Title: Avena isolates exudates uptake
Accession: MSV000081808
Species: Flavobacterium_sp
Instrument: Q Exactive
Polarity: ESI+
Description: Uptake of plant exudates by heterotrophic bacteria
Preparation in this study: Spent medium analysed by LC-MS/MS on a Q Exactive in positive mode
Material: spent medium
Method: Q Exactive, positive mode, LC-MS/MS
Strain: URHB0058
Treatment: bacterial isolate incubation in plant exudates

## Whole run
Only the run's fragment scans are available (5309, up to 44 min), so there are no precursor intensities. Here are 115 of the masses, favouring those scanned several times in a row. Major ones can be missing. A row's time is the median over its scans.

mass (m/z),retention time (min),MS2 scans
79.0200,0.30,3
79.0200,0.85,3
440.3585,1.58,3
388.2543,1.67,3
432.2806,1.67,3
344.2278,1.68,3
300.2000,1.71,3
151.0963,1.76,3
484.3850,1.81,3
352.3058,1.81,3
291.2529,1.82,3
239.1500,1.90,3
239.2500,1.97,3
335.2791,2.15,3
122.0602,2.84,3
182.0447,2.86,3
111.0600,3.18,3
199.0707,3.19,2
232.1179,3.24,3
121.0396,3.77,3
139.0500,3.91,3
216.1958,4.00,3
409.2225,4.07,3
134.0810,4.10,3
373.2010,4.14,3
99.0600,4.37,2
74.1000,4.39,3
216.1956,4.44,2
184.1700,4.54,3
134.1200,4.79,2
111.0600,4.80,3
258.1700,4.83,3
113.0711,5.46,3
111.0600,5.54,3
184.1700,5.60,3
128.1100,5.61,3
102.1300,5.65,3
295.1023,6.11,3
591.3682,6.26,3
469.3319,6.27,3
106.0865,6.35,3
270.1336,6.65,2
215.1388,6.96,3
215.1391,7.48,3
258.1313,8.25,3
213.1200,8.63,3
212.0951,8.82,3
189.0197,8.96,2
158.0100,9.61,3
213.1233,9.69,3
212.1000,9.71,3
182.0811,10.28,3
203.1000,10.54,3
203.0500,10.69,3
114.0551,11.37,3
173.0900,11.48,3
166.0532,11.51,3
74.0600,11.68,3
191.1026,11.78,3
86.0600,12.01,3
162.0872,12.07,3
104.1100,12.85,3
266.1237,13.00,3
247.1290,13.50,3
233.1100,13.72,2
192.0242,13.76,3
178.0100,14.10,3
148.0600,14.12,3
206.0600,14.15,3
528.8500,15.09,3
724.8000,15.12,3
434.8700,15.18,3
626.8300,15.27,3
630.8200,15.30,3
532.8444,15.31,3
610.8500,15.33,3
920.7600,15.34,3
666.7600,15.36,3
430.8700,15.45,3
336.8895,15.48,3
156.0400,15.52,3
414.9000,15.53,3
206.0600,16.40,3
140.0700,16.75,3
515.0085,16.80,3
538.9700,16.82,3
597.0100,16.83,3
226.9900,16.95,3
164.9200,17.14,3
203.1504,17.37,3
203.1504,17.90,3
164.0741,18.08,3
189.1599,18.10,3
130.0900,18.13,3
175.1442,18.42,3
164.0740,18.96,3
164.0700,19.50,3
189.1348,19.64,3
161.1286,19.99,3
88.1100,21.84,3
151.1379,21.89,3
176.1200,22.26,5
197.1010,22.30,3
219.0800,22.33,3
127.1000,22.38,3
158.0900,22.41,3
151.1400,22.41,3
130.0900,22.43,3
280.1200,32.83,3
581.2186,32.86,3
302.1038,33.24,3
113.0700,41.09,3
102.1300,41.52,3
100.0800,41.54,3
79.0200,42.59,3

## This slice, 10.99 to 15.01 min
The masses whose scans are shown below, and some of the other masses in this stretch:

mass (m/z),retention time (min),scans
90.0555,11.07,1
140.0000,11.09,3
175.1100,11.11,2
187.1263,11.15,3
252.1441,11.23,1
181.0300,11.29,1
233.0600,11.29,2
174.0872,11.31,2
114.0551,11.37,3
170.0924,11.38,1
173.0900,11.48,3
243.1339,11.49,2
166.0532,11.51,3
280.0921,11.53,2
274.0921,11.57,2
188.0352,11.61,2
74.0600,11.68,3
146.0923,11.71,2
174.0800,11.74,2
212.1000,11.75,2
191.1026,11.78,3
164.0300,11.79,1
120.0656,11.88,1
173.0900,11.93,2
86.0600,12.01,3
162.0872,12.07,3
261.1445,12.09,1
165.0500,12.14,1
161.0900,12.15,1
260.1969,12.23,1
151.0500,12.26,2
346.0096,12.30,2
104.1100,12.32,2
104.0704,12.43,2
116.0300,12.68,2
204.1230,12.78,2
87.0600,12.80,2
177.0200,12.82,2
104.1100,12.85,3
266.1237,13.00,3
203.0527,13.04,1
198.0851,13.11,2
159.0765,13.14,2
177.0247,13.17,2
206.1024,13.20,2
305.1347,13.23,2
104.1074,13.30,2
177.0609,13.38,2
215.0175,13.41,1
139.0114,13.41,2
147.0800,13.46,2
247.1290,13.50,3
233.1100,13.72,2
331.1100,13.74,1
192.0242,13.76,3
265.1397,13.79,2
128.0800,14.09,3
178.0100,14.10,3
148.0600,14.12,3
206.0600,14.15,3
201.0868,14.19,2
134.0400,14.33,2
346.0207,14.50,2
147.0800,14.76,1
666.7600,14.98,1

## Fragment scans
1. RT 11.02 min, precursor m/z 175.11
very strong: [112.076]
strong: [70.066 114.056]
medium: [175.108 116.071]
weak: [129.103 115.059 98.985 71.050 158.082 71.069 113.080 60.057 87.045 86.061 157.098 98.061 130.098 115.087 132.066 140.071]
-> Fragments with one fitting formula: 116.071 C5H10NO2+, 114.056 C5H8NO2+, 112.076 C6H10NO+, 70.066 C4H8N+. Formula: undetermined. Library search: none.

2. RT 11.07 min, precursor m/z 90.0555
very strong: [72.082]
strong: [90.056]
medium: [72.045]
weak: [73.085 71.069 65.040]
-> Fragments with one fitting formula: 72.045 C3H6NO+. Formula: undetermined. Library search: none.

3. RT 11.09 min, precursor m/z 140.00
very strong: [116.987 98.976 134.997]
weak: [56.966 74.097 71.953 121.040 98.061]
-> Likely inorganic or metal-containing ion.

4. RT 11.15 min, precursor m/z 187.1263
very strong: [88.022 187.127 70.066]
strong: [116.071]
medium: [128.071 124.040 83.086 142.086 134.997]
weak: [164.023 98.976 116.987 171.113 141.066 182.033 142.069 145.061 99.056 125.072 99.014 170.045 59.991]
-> Fragments with one fitting formula: 83.086 C6H11+, 70.066 C4H8N+. Formula: undetermined. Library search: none.

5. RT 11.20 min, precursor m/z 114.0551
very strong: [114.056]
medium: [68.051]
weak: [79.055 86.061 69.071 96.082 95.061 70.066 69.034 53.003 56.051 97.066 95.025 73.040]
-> Fragments with one fitting formula: 86.061 C4H8NO+, 70.066 C4H8N+, 68.051 C4H6N+. Formula: undetermined. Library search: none.

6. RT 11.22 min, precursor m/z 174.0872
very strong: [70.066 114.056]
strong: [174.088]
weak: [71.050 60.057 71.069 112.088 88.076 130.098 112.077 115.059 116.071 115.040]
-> Fragments with one fitting formula: 114.056 C5H8NO2+, 71.050 C4H7O+, 70.066 C4H8N+. Formula: undetermined. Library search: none.

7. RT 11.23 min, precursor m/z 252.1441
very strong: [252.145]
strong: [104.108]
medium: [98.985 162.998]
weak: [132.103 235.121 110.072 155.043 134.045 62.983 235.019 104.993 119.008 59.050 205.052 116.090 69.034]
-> Fragments with one fitting formula: 132.103 C6H14NO2+, 104.108 C5H14NO+. Formula: undetermined. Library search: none.

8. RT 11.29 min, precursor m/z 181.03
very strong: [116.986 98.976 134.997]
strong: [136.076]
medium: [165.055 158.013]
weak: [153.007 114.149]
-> Reads as calcium adduct ion (CaC9H10Na+).

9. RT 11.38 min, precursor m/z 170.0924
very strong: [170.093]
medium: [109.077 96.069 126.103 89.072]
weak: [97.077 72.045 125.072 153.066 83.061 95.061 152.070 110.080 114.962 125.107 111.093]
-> 3-methylhistidine, C7H11N3O2, [M+H]+, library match (level 2). SMILES Cn1cncc1CC(N)C(=O)O Alternative with the same formula: 1-Methyl-L-histidine (Cn1cnc(CC(N)C(=O)O)c1). Belongs to Organic acids and derivatives / Carboxylic acids and derivatives.
Peaks:
- 83.061 C4H7N2+ loss of C3H5NO2
- 95.061 C5H7N2+ loss of C2H5NO2
- 97.077 C5H9N2+ loss of C2H3NO2
- 109.077 C6H9N2+ loss of CH3NO2
- 125.072 C6H9N2O+ loss of CH3NO
- 126.103 C6H12N3+ loss of CO2
- 153.066 C7H9N2O2+ loss of NH3
- 170.093 precursor

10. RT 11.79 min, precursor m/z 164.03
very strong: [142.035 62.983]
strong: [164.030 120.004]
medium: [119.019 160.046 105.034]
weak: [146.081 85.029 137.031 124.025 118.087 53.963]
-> Formula: undetermined. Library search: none.

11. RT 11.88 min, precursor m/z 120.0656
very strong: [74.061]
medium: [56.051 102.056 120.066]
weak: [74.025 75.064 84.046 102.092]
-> Level 2: Homoserine | C4H9NO3 | [M+H]+ | NC(CCO)C(=O)O Could also be threonine (CC(O)C(N)C(=O)O). Belongs to Organic acids and derivatives / Carboxylic acids and derivatives.
Peaks:
- 56.051 C3H6N+ loss of CH2O2 + H2O
- 74.025 C2H4NO2+ loss of C2H6O
- 74.061 C3H8NO+ loss of CH2O2
- 84.046 C4H6NO+ loss of 2 H2O
- 102.056 C4H8NO2+ loss of H2O
- 120.066 precursor

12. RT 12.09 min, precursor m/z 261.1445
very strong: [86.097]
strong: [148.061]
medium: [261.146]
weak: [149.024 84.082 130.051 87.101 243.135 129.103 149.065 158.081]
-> Tentative: Leu-Glu (C11H20N2O5, [M+H]+), CC(C)CC(N)C(=O)NC(CCC(=O)O)C(=O)O, or a close isomer. The isomer Isoleucylglutamate (CCC(C)C(N)C(=O)NC(CCC(=O)O)C(=O)O) fits about as well. (Organic acids and derivatives / Carboxylic acids and derivatives).
Peaks:
- 84.082 C5H10N+
- 86.097 C5H12N+
- 129.103 C6H13N2O+
- 130.051 C5H8NO3+
- 148.061 C5H10NO4+
- 243.135 C11H19N2O4+ loss of H2O
- 261.146 precursor

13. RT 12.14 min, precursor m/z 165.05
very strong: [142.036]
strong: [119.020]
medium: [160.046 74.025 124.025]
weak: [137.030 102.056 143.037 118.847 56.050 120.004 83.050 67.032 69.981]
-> Reads as magnesium adduct ion (MgC6H9N2O2+). This scan alone may not settle the call.

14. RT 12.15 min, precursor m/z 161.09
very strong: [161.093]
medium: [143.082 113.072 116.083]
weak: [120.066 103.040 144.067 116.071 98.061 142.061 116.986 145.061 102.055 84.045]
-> Formula: undetermined. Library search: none.

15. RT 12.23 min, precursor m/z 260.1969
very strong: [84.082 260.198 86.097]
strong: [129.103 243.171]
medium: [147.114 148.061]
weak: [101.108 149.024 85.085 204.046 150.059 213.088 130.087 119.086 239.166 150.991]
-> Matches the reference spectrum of Lysyl-Isoleucine. Formula C12H25N3O3, ion [M+H]+, structure C(=O)(O)C(NC(=O)C(N)CCCCN)C(C)CC. Ambiguous: H-Lys-Leu-OH (CC(C)CC(NC(=O)C(N)CCCCN)C(=O)O) fits too. Class: Organic acids and derivatives > Carboxylic acids and derivatives.
Peaks:
- 84.082 C5H10N+
- 86.097 C5H12N+
- 101.108 C5H13N2+
- 129.103 C6H13N2O+
- 130.087 C6H12NO2+
- 147.114 C6H15N2O2+
- 243.171 C12H23N2O3+ loss of NH3
- 260.198 precursor

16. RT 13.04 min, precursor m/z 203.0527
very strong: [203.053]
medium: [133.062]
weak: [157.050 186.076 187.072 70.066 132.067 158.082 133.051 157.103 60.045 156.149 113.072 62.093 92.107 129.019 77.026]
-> Formula: undetermined. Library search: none.

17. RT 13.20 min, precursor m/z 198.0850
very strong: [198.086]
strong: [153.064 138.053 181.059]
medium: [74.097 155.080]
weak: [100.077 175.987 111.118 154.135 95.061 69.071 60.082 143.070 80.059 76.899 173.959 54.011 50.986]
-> C6H13N3O3, [M+Na]+: Citrulline or an isomer (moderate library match). NC(=O)NCCCC(N)C(=O)O. (Organic acids and derivatives / Carboxylic acids and derivatives).
Peaks:
- 100.077 C5H10NO+ loss of CH3N2NaO2
- 138.053 C5H9NNaO2+ loss of CH4N2O
- 153.064 C5H10N2NaO2+ loss of CH3NO
- 155.080 C5H12N2NaO2+ loss of HNCO
- 181.059 C6H10N2NaO3+ loss of NH3
- 198.086 precursor

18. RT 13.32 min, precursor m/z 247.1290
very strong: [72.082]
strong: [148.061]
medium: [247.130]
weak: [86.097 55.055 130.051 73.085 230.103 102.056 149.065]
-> [M+H]+ of Val-Glu (C10H18N2O5); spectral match. C(CCC(=O)O)(NC(=O)C(N)C(C)C)C(=O)O. (Organic acids and derivatives / Carboxylic acids and derivatives).
Peaks:
- 55.055 C4H7+
- 72.082 C4H10N+ valine immonium
- 102.056 C4H8NO2+
- 130.051 C5H8NO3+
- 148.061 C5H10NO4+ (piece *NC(CCC(=O)O)C(=O)O)
- 247.130 precursor

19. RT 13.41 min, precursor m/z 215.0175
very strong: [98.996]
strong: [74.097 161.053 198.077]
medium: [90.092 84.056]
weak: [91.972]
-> Formula: undetermined. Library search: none.

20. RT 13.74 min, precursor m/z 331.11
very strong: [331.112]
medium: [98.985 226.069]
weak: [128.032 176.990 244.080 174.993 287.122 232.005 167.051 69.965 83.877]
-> Formula: undetermined. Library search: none.

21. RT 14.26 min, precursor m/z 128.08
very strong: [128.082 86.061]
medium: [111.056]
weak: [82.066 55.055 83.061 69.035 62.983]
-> Formula: undetermined. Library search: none.

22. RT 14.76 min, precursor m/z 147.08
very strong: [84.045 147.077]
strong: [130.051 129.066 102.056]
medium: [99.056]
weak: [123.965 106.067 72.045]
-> Formula: undetermined. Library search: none.

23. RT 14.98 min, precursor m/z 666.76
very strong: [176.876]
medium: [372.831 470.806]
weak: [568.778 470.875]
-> Likely inorganic or metal-containing ion.

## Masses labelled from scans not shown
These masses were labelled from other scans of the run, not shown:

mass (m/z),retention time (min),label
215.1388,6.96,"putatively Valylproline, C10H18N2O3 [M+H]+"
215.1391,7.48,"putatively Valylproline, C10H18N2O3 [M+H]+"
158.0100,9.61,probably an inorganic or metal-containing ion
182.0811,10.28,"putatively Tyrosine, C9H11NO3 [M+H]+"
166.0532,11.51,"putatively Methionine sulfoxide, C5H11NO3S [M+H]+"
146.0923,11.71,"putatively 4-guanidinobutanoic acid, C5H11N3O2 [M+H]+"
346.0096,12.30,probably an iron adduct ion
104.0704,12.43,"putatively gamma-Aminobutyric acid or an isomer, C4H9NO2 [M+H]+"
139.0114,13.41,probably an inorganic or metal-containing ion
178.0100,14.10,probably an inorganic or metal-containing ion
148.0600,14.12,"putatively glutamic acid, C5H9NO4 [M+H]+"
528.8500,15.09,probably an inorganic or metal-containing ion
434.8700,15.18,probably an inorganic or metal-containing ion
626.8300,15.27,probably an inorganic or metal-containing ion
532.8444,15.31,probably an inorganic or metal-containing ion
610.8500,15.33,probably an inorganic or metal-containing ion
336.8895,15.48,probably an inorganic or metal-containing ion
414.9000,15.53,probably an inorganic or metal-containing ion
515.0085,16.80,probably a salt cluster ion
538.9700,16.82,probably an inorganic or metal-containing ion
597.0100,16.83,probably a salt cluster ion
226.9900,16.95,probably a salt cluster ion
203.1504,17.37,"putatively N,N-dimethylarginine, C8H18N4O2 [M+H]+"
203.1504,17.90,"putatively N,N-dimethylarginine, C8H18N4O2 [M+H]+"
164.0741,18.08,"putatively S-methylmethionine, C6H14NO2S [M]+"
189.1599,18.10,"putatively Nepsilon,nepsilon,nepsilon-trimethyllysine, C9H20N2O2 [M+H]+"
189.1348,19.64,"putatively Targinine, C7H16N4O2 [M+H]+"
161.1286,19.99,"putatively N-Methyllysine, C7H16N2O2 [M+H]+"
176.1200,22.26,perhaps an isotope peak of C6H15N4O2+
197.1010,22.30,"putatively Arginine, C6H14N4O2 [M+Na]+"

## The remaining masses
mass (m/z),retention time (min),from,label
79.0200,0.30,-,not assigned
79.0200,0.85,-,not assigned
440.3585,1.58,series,"likely an ethoxylated polymer, in a series 44.026 Da apart in neutral mass"
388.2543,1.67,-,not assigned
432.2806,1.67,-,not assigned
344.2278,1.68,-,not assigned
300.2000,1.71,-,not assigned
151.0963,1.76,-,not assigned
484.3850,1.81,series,"likely an ethoxylated polymer, in a series 44.026 Da apart in neutral mass"
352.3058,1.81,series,"likely an ethoxylated polymer, in a series 44.026 Da apart in neutral mass"
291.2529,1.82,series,"likely an ethoxylated polymer, in a series 44.026 Da apart in neutral mass"
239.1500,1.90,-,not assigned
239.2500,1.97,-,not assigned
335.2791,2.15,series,"likely an ethoxylated polymer, in a series 44.026 Da apart in neutral mass"
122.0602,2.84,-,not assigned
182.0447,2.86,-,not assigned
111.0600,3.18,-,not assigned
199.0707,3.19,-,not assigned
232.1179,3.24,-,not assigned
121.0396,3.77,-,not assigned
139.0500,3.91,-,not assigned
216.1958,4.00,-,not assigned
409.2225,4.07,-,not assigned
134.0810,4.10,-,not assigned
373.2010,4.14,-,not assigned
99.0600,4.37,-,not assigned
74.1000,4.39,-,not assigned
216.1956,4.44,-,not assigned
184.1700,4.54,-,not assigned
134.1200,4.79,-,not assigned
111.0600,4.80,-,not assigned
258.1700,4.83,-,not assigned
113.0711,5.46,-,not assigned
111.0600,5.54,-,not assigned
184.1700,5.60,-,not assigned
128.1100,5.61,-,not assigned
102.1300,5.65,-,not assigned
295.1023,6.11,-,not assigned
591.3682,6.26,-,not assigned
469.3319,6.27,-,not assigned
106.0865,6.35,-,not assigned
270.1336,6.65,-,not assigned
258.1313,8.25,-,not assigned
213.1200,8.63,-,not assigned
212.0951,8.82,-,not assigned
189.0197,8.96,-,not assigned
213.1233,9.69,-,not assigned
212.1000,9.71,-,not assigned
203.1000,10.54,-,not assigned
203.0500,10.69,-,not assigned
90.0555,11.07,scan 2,not assigned
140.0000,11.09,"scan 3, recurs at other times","probably an inorganic or metal-containing ion (perhaps background, or a peak's tail)"
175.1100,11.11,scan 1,not assigned
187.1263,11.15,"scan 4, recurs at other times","not assigned (perhaps background, or a peak's tail)"
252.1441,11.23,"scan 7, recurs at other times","not assigned (perhaps background, or a peak's tail)"
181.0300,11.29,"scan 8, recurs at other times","probably a calcium adduct ion (perhaps background, or a peak's tail)"
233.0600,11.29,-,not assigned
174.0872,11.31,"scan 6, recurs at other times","not assigned (perhaps background, or a peak's tail)"
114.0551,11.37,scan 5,not assigned
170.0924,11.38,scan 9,"putatively 3-methylhistidine or an isomer, C7H11N3O2 [M+H]+"
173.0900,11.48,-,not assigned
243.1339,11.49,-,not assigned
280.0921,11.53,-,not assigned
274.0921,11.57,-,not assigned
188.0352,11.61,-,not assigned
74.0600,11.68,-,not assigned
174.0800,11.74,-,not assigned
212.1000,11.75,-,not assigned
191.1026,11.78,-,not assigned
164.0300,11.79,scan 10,not assigned
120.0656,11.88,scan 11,"putatively Homoserine or an isomer, C4H9NO3 [M+H]+"
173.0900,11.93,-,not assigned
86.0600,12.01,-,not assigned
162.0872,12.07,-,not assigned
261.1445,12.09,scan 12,"tentatively Leu-Glu or an isomer, C11H20N2O5 [M+H]+"
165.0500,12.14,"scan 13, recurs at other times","probably a magnesium adduct ion (perhaps background, or a peak's tail)"
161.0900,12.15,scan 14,not assigned
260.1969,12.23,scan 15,"putatively Lysyl-Isoleucine or an isomer, C12H25N3O3 [M+H]+"
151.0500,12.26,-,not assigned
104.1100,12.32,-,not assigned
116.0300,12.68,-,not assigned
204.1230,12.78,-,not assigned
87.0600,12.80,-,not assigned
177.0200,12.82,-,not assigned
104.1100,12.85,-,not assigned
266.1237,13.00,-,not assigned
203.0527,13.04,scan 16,not assigned
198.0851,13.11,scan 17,"tentatively Citrulline or an isomer, C6H13N3O3 [M+Na]+"
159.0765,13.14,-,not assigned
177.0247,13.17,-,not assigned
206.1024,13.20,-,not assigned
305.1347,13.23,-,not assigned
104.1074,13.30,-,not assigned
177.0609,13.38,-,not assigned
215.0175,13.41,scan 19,not assigned
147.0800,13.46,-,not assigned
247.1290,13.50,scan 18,"putatively Val-Glu, C10H18N2O5 [M+H]+"
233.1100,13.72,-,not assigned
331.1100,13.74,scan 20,not assigned
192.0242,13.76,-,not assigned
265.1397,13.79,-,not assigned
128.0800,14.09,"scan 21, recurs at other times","not assigned (perhaps background, or a peak's tail)"
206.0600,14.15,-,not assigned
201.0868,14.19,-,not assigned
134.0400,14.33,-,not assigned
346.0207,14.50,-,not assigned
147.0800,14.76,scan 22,not assigned
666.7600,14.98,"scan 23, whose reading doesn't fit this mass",not assigned
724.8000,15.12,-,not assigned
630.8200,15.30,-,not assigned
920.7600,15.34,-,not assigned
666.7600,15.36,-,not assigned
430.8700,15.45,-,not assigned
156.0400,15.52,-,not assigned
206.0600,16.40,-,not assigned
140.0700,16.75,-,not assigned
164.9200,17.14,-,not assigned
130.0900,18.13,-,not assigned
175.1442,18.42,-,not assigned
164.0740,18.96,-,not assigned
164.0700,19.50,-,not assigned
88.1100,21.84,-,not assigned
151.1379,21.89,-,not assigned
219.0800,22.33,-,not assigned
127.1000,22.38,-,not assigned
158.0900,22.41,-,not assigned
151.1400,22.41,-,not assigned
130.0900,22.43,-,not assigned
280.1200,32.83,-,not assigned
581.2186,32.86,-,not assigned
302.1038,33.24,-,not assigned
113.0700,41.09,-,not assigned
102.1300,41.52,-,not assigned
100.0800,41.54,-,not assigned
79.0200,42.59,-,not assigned